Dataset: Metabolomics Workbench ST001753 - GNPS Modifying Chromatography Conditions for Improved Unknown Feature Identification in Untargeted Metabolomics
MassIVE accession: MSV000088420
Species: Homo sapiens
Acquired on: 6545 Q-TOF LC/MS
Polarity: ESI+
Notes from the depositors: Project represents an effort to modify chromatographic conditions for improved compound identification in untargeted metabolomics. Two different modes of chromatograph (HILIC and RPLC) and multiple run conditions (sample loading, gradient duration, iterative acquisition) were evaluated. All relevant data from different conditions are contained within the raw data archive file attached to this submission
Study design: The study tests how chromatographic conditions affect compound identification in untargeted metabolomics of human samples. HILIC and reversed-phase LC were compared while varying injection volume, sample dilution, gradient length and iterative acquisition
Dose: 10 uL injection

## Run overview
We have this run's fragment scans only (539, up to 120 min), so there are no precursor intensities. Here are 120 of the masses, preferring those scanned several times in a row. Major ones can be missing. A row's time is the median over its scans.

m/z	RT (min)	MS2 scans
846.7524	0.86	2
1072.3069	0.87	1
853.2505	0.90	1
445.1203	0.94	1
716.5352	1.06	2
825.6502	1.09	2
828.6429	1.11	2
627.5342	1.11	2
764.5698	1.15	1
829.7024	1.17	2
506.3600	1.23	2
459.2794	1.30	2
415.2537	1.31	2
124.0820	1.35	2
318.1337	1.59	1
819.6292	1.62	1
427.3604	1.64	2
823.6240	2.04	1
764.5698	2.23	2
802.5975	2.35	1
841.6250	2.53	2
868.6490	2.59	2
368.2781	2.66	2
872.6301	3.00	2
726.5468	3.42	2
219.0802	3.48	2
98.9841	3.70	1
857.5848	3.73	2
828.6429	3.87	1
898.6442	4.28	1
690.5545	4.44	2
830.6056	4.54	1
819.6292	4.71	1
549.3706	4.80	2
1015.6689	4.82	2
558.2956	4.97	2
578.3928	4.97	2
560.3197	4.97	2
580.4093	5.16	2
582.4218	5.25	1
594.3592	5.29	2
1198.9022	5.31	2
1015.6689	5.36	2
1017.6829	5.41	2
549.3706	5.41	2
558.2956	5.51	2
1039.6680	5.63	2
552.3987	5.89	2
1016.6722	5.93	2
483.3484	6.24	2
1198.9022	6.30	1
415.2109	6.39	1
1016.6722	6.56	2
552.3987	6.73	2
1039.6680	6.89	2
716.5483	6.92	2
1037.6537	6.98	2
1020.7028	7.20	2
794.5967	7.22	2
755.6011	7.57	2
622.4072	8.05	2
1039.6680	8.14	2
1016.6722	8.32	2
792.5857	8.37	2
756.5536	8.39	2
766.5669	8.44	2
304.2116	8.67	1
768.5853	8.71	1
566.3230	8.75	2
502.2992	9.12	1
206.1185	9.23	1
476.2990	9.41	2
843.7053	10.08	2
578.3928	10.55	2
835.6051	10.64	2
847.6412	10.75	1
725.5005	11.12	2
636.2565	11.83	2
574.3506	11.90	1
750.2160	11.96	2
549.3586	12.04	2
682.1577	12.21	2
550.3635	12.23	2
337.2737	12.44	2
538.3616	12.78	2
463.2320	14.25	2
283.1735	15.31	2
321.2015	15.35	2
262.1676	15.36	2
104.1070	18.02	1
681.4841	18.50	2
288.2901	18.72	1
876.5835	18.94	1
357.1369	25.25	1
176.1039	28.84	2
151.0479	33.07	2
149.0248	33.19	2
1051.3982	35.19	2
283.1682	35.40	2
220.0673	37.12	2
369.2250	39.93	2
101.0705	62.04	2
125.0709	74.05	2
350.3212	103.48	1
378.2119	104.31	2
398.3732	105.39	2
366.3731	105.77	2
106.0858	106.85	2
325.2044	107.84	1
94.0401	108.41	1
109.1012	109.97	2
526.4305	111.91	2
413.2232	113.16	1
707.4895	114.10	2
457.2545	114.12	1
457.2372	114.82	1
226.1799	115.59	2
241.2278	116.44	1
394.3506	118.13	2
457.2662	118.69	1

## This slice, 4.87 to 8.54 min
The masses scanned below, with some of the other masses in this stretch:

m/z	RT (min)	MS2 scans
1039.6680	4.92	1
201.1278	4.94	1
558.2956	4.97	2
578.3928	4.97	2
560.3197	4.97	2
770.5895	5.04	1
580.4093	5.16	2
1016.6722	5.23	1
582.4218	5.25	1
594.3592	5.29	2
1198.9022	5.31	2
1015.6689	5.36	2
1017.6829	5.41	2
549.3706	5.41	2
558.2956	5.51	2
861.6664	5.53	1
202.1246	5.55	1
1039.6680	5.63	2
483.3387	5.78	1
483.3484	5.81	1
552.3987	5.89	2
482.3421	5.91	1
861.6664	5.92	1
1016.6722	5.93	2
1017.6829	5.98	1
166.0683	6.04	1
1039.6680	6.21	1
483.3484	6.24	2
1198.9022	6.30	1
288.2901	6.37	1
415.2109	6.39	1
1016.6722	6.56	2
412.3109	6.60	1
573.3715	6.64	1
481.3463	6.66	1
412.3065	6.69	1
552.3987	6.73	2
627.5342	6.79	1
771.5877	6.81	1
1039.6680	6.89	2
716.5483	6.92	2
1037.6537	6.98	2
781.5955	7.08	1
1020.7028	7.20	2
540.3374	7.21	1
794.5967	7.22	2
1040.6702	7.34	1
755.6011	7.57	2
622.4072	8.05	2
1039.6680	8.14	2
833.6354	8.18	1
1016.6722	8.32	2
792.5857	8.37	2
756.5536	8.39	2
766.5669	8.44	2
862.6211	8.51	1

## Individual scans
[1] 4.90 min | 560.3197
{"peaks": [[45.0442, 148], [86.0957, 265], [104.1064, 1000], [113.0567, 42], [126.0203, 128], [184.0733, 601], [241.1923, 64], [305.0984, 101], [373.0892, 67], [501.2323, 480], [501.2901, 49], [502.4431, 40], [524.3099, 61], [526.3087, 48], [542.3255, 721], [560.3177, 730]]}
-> Fragments with one fitting formula: 104.1064 C5H14NO+, 86.0957 C5H12N+.

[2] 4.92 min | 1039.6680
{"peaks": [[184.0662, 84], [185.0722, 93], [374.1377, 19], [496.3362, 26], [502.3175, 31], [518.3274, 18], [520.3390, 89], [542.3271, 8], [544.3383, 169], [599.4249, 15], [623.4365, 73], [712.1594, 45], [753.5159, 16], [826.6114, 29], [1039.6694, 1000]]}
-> Ion formula probably C52H101N2O14P2+. Another ion of the same compound would help confirm this. (p = 0.80)

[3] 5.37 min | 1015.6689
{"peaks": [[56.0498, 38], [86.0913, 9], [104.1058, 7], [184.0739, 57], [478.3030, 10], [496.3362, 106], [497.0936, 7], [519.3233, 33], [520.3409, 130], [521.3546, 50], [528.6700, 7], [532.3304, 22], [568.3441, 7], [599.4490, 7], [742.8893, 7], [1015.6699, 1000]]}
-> Fragments with one fitting formula: 104.1058 C5H14NO+, 56.0498 C3H6N+.

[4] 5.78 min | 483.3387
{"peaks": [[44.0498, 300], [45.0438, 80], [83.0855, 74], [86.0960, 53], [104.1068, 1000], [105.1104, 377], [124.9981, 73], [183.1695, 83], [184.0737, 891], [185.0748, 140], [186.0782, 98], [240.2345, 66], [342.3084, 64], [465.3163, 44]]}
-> Fragments with one fitting formula: 104.1068 C5H14NO+, 86.0960 C5H12N+, 83.0855 C6H11+, 44.0498 C2H6N+.

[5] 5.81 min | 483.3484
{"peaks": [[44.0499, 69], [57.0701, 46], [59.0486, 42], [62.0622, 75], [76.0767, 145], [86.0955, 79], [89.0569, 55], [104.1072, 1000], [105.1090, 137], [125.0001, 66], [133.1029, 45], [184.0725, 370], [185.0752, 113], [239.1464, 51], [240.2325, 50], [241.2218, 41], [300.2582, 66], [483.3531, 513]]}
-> Fragments with one fitting formula: 104.1072 C5H14NO+, 86.0955 C5H12N+, 76.0767 C3H10NO+, 44.0499 C2H6N+.

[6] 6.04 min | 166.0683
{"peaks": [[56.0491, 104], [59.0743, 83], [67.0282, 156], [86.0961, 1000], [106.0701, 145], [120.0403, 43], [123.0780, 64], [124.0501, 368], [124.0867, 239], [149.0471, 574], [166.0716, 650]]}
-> Fragments with one fitting formula: 67.0282 C3H3N2+, 56.0491 C3H6N+.

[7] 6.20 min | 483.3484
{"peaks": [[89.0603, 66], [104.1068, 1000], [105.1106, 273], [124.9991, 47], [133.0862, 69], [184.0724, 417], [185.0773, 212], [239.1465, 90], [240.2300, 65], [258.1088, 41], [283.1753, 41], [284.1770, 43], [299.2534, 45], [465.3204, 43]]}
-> Fragments with one fitting formula: 104.1068 C5H14NO+, 89.0603 C4H9O2+.

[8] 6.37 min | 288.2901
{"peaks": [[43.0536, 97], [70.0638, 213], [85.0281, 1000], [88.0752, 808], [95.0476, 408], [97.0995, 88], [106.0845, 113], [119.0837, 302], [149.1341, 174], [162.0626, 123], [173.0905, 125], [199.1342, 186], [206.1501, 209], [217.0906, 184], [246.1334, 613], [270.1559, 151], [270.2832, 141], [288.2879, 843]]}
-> Ion formula C17H38NO2+; adduct and structure open.

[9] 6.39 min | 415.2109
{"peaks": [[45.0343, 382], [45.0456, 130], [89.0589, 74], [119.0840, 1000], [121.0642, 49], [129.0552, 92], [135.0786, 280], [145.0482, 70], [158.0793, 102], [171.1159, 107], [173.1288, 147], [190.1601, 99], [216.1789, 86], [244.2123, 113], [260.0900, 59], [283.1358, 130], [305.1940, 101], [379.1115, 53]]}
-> Fragments with one fitting formula: 129.0552 C6H9O3+, 89.0589 C4H9O2+, 45.0343 C2H5O+.

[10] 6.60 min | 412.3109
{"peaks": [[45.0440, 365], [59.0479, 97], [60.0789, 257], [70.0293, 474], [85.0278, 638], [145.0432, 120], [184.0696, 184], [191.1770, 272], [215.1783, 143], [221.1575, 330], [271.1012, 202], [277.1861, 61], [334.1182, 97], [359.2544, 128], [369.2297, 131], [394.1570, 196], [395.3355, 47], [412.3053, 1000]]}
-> Fragments with one fitting formula: 85.0278 C4H5O2+, 70.0293 C3H4NO+, 59.0479 C3H7O+.

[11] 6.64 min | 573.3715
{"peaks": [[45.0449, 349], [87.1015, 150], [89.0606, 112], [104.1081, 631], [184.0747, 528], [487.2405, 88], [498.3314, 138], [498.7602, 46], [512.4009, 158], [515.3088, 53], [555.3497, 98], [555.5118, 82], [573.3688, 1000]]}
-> Fragments with one fitting formula: 104.1081 C5H14NO+, 89.0606 C4H9O2+.

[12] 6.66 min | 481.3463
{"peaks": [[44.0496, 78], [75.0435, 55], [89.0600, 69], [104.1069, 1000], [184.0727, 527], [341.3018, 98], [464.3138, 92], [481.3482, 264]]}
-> Fragments with one fitting formula: 104.1069 C5H14NO+, 89.0600 C4H9O2+, 75.0435 C3H7O2+, 44.0496 C2H6N+.

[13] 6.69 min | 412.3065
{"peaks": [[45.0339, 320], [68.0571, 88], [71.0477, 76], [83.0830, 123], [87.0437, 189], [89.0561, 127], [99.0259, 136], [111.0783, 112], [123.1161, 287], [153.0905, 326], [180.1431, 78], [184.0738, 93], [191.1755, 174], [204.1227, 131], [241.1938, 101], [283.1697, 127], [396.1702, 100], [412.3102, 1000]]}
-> Fragments with one fitting formula: 87.0437 C4H7O2+, 45.0339 C2H5O+.

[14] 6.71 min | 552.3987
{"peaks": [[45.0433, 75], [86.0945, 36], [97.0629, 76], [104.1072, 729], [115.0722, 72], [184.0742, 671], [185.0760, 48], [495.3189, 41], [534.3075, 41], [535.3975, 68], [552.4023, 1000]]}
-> Lipid LPC 20:0 (C28H58NO7P, [M+H]+); chains and positions are not fixed. This scan alone may not settle the call. (p = 0.90).
Fragment ions:
  104.1072 = C5H14NO+
  552.4023 = C28H59NO7P+ precursor

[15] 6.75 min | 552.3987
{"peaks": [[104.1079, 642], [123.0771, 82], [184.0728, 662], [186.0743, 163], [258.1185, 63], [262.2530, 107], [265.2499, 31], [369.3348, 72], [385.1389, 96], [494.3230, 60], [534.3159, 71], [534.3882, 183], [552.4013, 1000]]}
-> Level 3: C28H58NO7P | [M+H]+ | LPC 20:0 or isomer.
Fragment ions:
  104.1079 = C5H14NO+
  184.0728 = C5H15NO4P+
  369.3348 = C23H45O3+
  534.3882 = C28H57NO6P+
  552.4013 = C28H59NO7P+ precursor

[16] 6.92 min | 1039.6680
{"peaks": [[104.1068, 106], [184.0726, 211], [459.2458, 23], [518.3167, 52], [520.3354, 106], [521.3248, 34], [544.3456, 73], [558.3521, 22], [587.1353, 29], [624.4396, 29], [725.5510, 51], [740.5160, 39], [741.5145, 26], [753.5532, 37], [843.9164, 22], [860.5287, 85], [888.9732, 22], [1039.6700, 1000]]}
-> Probably LPC 18:2, C26H50NO7P, as [2M+H]+. Another ion of the same compound would help confirm this. (p = 0.77).
Fragment ions:
  104.1068 = C5H14NO+
  184.0726 = C5H15NO4P+
  624.4396 = C35H63NO6P+
  1039.6700 = C52H101N2O14P2+ precursor

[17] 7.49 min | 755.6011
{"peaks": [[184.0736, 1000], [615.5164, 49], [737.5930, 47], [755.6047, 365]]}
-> Ion formula probably C43H84N2O6P+. (p = 0.84).
Fragment ions:
  184.0736 = C5H15NO4P+
  737.5930 = C43H82N2O5P+
  755.6047 = C43H84N2O6P+ precursor

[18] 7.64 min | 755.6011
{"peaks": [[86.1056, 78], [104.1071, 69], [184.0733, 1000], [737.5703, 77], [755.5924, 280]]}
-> Likely formula C43H83N2O6P ([M+H]+, ion C43H84N2O6P+). (p = 0.72). Class: Sphingolipids.
Fragment ions:
  104.1071 = C5H14NO+
  184.0733 = C5H15NO4P+

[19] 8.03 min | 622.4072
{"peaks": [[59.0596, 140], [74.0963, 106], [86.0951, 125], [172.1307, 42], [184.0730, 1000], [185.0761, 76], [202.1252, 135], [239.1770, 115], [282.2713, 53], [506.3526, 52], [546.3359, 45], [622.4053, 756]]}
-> Probably PC 23:1;O, C31H60NO9P, as [M+H]+. (p = 0.83).
Fragment ions:
  74.0963 = C4H12N+
  86.0951 = C5H12N+
  184.0730 = C5H15NO4P+
  239.1770 = C11H28O3P+
  622.4053 = C31H61NO9P+ precursor

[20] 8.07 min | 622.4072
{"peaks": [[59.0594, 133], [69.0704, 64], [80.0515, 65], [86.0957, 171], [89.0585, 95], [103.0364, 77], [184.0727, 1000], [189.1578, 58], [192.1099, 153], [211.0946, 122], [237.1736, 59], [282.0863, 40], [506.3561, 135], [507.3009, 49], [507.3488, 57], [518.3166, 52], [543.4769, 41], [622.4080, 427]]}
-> Tentatively the lipid PC 23:1;O (C31H60NO9P, [M+H]+). (p = 0.58).
Fragment ions:
  69.0704 = C5H9+
  86.0957 = C5H12N+
  184.0727 = C5H15NO4P+
  211.0946 = C11H15O4+
  506.3561 = C26H53NO6P+
  622.4080 = C31H61NO9P+ precursor

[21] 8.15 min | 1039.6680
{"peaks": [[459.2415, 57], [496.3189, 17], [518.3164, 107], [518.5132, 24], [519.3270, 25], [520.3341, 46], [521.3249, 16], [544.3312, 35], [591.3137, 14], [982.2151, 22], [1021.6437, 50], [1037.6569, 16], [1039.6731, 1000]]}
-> Ion formula probably C52H101N2O14P2+. Another ion of the same compound would help confirm this.

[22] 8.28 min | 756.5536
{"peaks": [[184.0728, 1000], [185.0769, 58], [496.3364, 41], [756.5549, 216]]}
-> [M+H]+ of PC 34:3, C42H78NO8P (rule-based lipid annotation).
Fragment ions:
  184.0728 = C5H15NO4P+
  496.3364 = C24H51NO7P+
  756.5549 = C42H79NO8P+ precursor

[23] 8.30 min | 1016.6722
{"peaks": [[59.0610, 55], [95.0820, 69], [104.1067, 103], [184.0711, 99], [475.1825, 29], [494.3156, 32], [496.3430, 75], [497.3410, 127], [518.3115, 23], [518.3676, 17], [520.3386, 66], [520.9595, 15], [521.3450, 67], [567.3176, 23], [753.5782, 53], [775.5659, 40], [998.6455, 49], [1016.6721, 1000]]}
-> Fragments with one fitting formula: 104.1067 C5H14NO+, 59.0610 C2H7N2+.

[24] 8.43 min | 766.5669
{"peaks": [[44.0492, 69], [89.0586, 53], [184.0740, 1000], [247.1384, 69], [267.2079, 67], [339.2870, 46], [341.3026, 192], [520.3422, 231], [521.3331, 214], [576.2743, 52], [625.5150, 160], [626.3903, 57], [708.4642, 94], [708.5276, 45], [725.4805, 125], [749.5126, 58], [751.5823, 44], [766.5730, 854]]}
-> Fragments with one fitting formula: 89.0586 C4H9O2+, 44.0492 C2H6N+.

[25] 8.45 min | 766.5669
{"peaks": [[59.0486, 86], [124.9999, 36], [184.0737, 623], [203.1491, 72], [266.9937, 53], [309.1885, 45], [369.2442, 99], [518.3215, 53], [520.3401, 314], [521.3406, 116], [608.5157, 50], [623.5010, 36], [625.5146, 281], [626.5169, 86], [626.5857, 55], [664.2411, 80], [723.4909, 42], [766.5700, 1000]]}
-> Fragments with one fitting formula: 59.0486 C3H7O+.

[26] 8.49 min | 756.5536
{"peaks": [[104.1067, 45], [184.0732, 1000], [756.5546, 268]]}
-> phosphatidylcholine; PC 34:3; C42H78NO8P; [M+H]+.
Fragment ions:
  104.1067 = C5H14NO+
  184.0732 = C5H15NO4P+
  756.5546 = C42H79NO8P+ precursor

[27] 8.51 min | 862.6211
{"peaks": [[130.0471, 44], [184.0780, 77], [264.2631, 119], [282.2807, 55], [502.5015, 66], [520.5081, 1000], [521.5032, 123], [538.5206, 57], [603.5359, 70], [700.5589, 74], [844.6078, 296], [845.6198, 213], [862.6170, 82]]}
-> Likely formula C46H87NO13 ([M+H]+, ion C46H88NO13+). (p = 0.94).
Fragment ions:
  282.2807 = C18H36NO+
  520.5081 = C34H66NO2+
  538.5206 = C34H68NO3+
  603.5359 = C39H71O4+
  844.6078 = C46H86NO12+
  845.6198 = C46H87NO12+•
  862.6170 = C46H88NO13+ precursor

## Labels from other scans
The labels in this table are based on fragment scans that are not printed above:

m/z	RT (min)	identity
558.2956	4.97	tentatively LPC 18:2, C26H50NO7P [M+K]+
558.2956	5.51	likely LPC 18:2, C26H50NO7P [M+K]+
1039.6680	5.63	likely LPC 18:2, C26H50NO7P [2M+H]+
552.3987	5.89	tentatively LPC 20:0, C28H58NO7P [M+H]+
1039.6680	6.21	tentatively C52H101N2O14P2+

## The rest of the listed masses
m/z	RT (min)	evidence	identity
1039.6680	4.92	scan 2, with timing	probably [2M+H]+ of the molecule that gives 558.2956 (tentatively LPC 18:2)
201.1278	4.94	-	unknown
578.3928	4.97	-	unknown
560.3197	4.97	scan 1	unknown
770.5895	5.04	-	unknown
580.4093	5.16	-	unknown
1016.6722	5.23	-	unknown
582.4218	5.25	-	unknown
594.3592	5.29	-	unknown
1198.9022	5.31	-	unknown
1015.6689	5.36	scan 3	unknown
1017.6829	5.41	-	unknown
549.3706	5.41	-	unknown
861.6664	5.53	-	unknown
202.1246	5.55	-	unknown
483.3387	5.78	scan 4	unknown
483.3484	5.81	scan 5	unknown
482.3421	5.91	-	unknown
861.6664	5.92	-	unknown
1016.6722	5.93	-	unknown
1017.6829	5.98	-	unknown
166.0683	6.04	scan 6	unknown
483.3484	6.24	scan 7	unknown
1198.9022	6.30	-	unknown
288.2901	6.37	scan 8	probably C17H38NO2+
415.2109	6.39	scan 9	unknown
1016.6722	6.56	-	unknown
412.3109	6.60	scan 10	unknown
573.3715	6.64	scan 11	unknown
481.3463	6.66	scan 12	unknown
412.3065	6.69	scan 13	unknown
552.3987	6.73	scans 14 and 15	likely LPC 20:0, C28H58NO7P [M+H]+
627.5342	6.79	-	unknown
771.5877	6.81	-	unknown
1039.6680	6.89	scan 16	likely LPC 18:2, C26H50NO7P [2M+H]+
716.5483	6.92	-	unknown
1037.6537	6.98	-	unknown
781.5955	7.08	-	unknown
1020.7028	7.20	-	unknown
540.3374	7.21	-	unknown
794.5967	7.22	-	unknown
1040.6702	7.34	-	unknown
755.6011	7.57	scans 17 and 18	probably C43H83N2O6P [M+H]+
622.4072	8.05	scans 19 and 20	likely PC 23:1;O, C31H60NO9P [M+H]+
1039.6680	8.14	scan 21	tentatively C52H101N2O14P2+
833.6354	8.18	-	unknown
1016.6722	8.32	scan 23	unknown
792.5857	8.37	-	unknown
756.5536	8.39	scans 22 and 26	PC 34:3, C42H78NO8P [M+H]+
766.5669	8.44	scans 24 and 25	unknown
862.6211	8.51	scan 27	probably C46H87NO13 [M+H]+

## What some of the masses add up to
- At 4.97 min, 2 masses probably come from one molecule, tentatively LPC 18:2 (C26H50NO7P): 558.2956 [M+K]+ and 1039.6680 [2M+H]+.